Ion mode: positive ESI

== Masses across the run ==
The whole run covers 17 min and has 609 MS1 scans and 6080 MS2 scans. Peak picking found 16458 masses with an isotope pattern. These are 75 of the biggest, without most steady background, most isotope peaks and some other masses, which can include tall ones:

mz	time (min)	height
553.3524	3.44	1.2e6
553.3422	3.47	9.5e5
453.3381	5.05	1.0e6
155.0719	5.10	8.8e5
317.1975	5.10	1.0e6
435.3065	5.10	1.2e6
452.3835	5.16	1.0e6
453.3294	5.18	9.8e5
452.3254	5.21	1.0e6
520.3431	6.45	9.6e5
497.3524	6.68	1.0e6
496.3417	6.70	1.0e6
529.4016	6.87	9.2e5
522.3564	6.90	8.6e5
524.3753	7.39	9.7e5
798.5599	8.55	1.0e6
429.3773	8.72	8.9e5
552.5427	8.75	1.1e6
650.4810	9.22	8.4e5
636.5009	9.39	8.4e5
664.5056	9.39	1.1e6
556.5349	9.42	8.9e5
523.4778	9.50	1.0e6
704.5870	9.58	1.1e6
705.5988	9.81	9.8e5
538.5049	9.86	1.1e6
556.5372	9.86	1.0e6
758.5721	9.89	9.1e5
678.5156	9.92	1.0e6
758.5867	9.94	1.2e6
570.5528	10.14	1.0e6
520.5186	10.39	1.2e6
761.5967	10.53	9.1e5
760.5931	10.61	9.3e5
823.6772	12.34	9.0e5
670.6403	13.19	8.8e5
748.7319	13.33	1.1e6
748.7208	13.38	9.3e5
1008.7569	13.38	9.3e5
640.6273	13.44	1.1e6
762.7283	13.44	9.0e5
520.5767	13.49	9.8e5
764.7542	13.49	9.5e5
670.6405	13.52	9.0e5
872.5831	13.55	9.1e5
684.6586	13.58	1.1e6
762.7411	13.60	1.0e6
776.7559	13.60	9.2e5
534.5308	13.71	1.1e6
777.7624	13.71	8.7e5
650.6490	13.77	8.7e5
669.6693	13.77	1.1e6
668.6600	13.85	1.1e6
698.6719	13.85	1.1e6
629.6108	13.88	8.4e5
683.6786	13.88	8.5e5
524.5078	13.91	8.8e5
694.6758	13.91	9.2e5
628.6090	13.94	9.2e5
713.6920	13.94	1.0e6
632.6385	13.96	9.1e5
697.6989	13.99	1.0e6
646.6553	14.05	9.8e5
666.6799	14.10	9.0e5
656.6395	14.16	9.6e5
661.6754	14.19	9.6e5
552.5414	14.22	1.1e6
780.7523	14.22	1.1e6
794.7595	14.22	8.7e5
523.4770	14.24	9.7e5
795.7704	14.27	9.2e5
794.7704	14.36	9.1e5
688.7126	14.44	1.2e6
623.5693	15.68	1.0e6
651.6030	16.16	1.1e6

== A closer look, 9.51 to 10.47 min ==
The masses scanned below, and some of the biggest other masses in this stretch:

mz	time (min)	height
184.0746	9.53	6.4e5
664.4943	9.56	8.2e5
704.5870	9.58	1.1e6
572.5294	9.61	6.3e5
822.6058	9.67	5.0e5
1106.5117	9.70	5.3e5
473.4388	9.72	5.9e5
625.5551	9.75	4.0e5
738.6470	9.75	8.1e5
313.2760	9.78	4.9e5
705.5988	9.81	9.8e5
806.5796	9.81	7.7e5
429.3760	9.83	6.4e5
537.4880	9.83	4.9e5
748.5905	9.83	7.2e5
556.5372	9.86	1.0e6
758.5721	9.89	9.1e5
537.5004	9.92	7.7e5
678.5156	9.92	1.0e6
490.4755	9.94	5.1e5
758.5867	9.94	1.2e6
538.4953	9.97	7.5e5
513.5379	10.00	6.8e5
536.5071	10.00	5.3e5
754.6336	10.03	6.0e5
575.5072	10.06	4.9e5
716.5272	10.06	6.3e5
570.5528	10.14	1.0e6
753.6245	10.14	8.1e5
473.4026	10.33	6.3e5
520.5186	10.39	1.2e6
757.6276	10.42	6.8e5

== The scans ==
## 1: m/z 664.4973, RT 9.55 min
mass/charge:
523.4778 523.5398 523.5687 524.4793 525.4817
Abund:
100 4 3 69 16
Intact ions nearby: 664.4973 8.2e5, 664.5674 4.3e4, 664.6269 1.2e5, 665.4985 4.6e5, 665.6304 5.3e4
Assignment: Lipid: PE 30:0 (C35H70NO8P, [M+H]+).

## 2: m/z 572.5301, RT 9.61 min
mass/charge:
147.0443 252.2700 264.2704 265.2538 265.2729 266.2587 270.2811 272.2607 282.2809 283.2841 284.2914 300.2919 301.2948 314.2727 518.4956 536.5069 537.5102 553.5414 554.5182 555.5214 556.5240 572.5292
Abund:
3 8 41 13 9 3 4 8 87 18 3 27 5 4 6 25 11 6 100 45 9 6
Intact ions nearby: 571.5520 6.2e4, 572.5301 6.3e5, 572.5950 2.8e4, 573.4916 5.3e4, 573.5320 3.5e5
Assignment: C34H70NO5+; most likely C34H69NO5 as [M+H]+. No structure assigned. Confidence 0.98.
Peak formulas, by exact mass: 572.5292 = precursor; 554.5182 = C34H68NO4+ (loss of H2O); 536.5069 = C34H66NO3+ (loss of 2 H2O); 518.4956 = C34H64NO2+ (loss of 3 H2O); 300.2919 = C18H38NO2+; 282.2809 = C18H36NO+; 272.2607 = C16H34NO2+; 265.2538 = C18H33O+; 264.2704 = C18H34N+; 252.2700 = C17H34N+

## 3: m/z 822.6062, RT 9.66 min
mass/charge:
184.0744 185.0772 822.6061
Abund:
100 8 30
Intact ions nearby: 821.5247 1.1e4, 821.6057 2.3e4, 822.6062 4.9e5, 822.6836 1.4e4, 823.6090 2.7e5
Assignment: C47H85NO8P+; most likely C47H84NO8P as [M+H]+. No structure assigned. Confidence 0.82. Class: Glycerophospholipids.
Peak formulas, by exact mass: 822.6061 = precursor; 184.0744 = C5H15NO4P+

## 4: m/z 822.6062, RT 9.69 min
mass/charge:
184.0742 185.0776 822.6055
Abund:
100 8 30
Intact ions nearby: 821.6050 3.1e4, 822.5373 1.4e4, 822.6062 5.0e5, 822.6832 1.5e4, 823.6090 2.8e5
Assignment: C47H85NO8P+; most likely C47H84NO8P as [M+H]+. No structure assigned. Confidence 0.82. Class: Glycerophospholipids.
Peak formulas, by exact mass: 822.6055 = precursor; 184.0742 = C5H15NO4P+

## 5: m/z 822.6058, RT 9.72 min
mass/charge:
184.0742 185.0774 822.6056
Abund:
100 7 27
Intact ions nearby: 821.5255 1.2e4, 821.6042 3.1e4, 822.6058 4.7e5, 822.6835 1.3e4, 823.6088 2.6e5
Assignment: C47H85NO8P+; most likely C47H84NO8P as [M+H]+. No structure assigned. Confidence 0.82. Class: Glycerophospholipids.
Peak formulas, by exact mass: 822.6056 = precursor; 184.0742 = C5H15NO4P+

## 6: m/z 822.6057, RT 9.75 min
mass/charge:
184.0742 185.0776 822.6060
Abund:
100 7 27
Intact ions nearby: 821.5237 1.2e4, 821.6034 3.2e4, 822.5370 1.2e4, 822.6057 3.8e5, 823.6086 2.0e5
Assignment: Best ion formula, uncertain: C47H85NO8P+. Confidence 0.88. Class: Glycerophospholipids.
Peak formulas, by exact mass: 822.6060 = precursor; 184.0742 = C5H15NO4P+

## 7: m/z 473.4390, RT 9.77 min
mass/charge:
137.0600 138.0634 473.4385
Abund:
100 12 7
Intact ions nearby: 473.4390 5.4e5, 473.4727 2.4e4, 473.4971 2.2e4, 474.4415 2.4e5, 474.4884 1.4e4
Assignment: Tentative formulas, best first: C32H57O2+ 0.75.

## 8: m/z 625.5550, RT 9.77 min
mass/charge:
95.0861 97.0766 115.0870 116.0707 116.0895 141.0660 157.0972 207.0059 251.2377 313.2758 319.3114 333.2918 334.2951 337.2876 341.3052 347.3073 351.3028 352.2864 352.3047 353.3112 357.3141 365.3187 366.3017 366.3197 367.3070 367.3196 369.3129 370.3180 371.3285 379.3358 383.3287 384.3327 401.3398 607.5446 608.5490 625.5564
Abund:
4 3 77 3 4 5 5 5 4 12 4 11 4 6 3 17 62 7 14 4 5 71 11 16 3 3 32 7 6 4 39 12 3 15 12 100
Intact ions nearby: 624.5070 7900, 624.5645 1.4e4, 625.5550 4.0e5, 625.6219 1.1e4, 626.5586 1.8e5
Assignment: C37H73N2O5+; most likely C37H72N2O5 as [M+H]+. No structure assigned. Confidence 0.93. Class: Carboxylic acids and derivatives.
Peak formulas, by exact mass: 625.5564 = precursor; 607.5446 = C37H71N2O4+ (loss of H2O); 383.3287 = C22H43N2O3+; 379.3358 = C23H43N2O2+; 371.3285 = C21H43N2O3+; 369.3129 = C21H41N2O3+; 367.3196 = C23H43O3+; 366.3017 = C22H40NO3+; 365.3187 = C22H41N2O2+; 357.3141 = C20H41N2O3+; 352.2864 = C21H38NO3+; 351.3028 = C21H39N2O2+; 337.2876 = C20H37N2O2+; 333.2918 = C21H37N2O+; 319.3114 = C21H39N2+; 313.2758 = C19H37O3+; 251.2377 = C17H31O+; 157.0972 = C7H13N2O2+; 141.0660 = C6H9N2O2+; 116.0707 = C5H10NO2+; 115.0870 = C5H11N2O+; 97.0766 = C5H9N2+; 95.0861 = C7H11+
Possible structures for C37H72N2O5 [M+H]+ (probability): Ornithine-containing lipid, CC(C)CCCCCCCCCCCC(=O)OC(CCCCCCCCCCCC(C)C)CC(=O)NC(CCCN)C(=O)O: 0.13; other: 0.87

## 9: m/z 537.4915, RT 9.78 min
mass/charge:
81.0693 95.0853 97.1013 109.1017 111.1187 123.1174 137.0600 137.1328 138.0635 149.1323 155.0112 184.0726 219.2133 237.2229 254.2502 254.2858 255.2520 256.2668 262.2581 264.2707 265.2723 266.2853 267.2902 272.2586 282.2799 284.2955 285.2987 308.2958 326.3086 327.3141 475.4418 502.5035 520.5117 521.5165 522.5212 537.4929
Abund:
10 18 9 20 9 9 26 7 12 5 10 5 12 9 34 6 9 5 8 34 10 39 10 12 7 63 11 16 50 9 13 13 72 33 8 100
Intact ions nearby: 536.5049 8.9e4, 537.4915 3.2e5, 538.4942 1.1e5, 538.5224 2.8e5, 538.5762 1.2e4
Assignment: Best ion formula, uncertain: C34H65O4+. The call may need more than this one scan. Some main peaks are unassigned, so the spectrum may be mixed.

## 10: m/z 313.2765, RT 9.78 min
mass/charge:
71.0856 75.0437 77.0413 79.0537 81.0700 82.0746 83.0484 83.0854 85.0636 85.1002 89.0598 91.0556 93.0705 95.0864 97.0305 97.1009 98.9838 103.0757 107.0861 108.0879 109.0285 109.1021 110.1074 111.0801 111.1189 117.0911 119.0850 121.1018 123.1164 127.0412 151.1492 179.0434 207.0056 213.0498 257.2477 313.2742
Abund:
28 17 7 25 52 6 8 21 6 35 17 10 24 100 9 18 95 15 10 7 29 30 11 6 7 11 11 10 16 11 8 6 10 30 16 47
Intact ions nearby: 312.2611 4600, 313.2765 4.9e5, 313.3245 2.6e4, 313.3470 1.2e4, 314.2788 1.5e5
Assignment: The ion is C19H37O3+. Confidence 1.00.
Peak formulas, by exact mass: 313.2742 = precursor; 257.2477 = C16H33O2+ (loss of C3H4O); 151.1492 = C11H19+; 123.1164 = C9H15+; 121.1018 = C9H13+; 119.0850 = C9H11+; 117.0911 = C6H13O2+; 111.0801 = C7H11O+; 109.1021 = C8H13+; 107.0861 = C8H11+; 103.0757 = C5H11O2+; 97.1009 = C7H13+; 95.0864 = C7H11+; 93.0705 = C7H9+; 91.0556 = C7H7+; 83.0854 = C6H11+; 83.0484 = C5H7O+; 81.0700 = C6H9+; 79.0537 = C6H7+; 75.0437 = C3H7O2+; 71.0856 = C5H11+

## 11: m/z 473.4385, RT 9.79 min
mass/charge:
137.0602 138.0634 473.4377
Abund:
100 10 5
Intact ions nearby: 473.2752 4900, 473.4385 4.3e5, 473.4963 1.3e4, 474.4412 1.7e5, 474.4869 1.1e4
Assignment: Tentative formulas, best first: C32H57O2+ 0.84.

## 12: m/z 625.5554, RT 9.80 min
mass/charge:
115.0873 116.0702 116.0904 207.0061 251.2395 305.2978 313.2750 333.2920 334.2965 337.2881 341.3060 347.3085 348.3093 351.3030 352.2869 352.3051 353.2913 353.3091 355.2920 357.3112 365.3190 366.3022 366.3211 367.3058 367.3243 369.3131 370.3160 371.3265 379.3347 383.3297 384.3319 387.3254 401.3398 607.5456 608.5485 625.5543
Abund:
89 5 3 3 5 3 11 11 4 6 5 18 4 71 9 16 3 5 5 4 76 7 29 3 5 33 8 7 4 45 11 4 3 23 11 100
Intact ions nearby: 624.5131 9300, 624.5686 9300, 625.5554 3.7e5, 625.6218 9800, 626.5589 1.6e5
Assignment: [M+H]+ of C37H72N2O5; a weak lead is 5-amino-2-(9-undecanoyloxyhenicosanoylamino)pentanoic acid, CCCCCCCCCCCCC(CCCCCCCC(=O)NC(CCCN)C(=O)O)OC(=O)CCCCCCCCCC or something close to it. Confidence 0.52. Class: Carboxylic acids and derivatives.
Peak formulas, by exact mass: 625.5543 = precursor; 607.5456 = C37H71N2O4+ (loss of H2O); 387.3254 = C21H43N2O4+; 383.3297 = C22H43N2O3+; 379.3347 = C23H43N2O2+; 371.3265 = C21H43N2O3+; 369.3131 = C21H41N2O3+; 366.3022 = C22H40NO3+; 365.3190 = C22H41N2O2+; 357.3112 = C20H41N2O3+; 352.2869 = C21H38NO3+; 351.3030 = C21H39N2O2+; 341.3060 = C21H41O3+; 333.2920 = C21H37N2O+; 313.2750 = C19H37O3+; 251.2395 = C17H31O+; 116.0702 = C5H10NO2+; 115.0873 = C5H11N2O+

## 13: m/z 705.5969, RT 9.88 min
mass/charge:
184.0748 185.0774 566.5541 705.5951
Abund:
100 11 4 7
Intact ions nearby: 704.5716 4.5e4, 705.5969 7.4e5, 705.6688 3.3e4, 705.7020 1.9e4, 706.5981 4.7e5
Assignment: [M+H]+ of SM 34:0;O2, C39H81N2O6P (rule-based lipid annotation).
Peak formulas, by exact mass: 705.5951 = precursor; 184.0748 = C5H15NO4P+

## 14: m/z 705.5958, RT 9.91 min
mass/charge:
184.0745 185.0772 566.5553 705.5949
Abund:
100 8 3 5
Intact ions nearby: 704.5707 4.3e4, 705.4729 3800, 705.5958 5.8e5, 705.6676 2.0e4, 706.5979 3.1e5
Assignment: Level 3: SM 34:0;O2 | C39H81N2O6P | [M+H]+.
Peak formulas, by exact mass: 705.5949 = precursor; 184.0745 = C5H15NO4P+

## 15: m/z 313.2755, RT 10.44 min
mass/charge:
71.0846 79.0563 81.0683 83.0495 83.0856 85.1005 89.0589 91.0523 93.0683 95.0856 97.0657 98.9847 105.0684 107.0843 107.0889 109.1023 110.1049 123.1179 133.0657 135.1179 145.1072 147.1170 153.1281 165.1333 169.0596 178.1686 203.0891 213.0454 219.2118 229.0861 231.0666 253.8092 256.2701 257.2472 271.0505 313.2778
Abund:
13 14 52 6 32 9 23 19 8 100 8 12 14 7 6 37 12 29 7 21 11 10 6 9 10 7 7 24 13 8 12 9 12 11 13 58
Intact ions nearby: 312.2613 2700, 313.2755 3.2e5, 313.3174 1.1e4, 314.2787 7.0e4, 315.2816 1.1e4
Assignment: By mass alone: 123.1179 C9H15+, 109.1023 C8H13+, 97.0657 C6H9O+, 95.0856 C7H11+, 85.1005 C6H13+, 83.0856 C6H11+.

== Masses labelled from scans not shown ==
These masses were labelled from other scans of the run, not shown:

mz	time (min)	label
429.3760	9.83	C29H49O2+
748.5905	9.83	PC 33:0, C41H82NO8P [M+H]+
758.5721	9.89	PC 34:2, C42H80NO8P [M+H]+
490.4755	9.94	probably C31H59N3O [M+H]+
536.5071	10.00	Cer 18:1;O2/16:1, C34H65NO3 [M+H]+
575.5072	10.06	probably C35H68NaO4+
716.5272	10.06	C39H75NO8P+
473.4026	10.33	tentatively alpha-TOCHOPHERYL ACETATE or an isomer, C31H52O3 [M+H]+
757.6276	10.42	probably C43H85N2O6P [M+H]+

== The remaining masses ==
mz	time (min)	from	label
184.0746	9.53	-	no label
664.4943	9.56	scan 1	PE 30:0, C35H70NO8P [M+H]+
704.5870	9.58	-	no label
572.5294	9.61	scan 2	probably C34H69NO5 [M+H]+
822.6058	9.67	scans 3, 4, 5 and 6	probably C47H84NO8P [M+H]+
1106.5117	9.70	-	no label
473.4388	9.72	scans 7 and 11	no label
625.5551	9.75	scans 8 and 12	tentatively 5-amino-2-(9-undecanoyloxyhenicosanoylamino)pentanoic acid or an isomer, C37H72N2O5 [M+H]+
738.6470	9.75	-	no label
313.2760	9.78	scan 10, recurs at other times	C19H37O3+ (perhaps background, or a peak's tail)
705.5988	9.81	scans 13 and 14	SM 34:0;O2, C39H81N2O6P [M+H]+
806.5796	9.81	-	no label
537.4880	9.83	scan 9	tentatively C34H65O4+ (the spectrum may be mixed)
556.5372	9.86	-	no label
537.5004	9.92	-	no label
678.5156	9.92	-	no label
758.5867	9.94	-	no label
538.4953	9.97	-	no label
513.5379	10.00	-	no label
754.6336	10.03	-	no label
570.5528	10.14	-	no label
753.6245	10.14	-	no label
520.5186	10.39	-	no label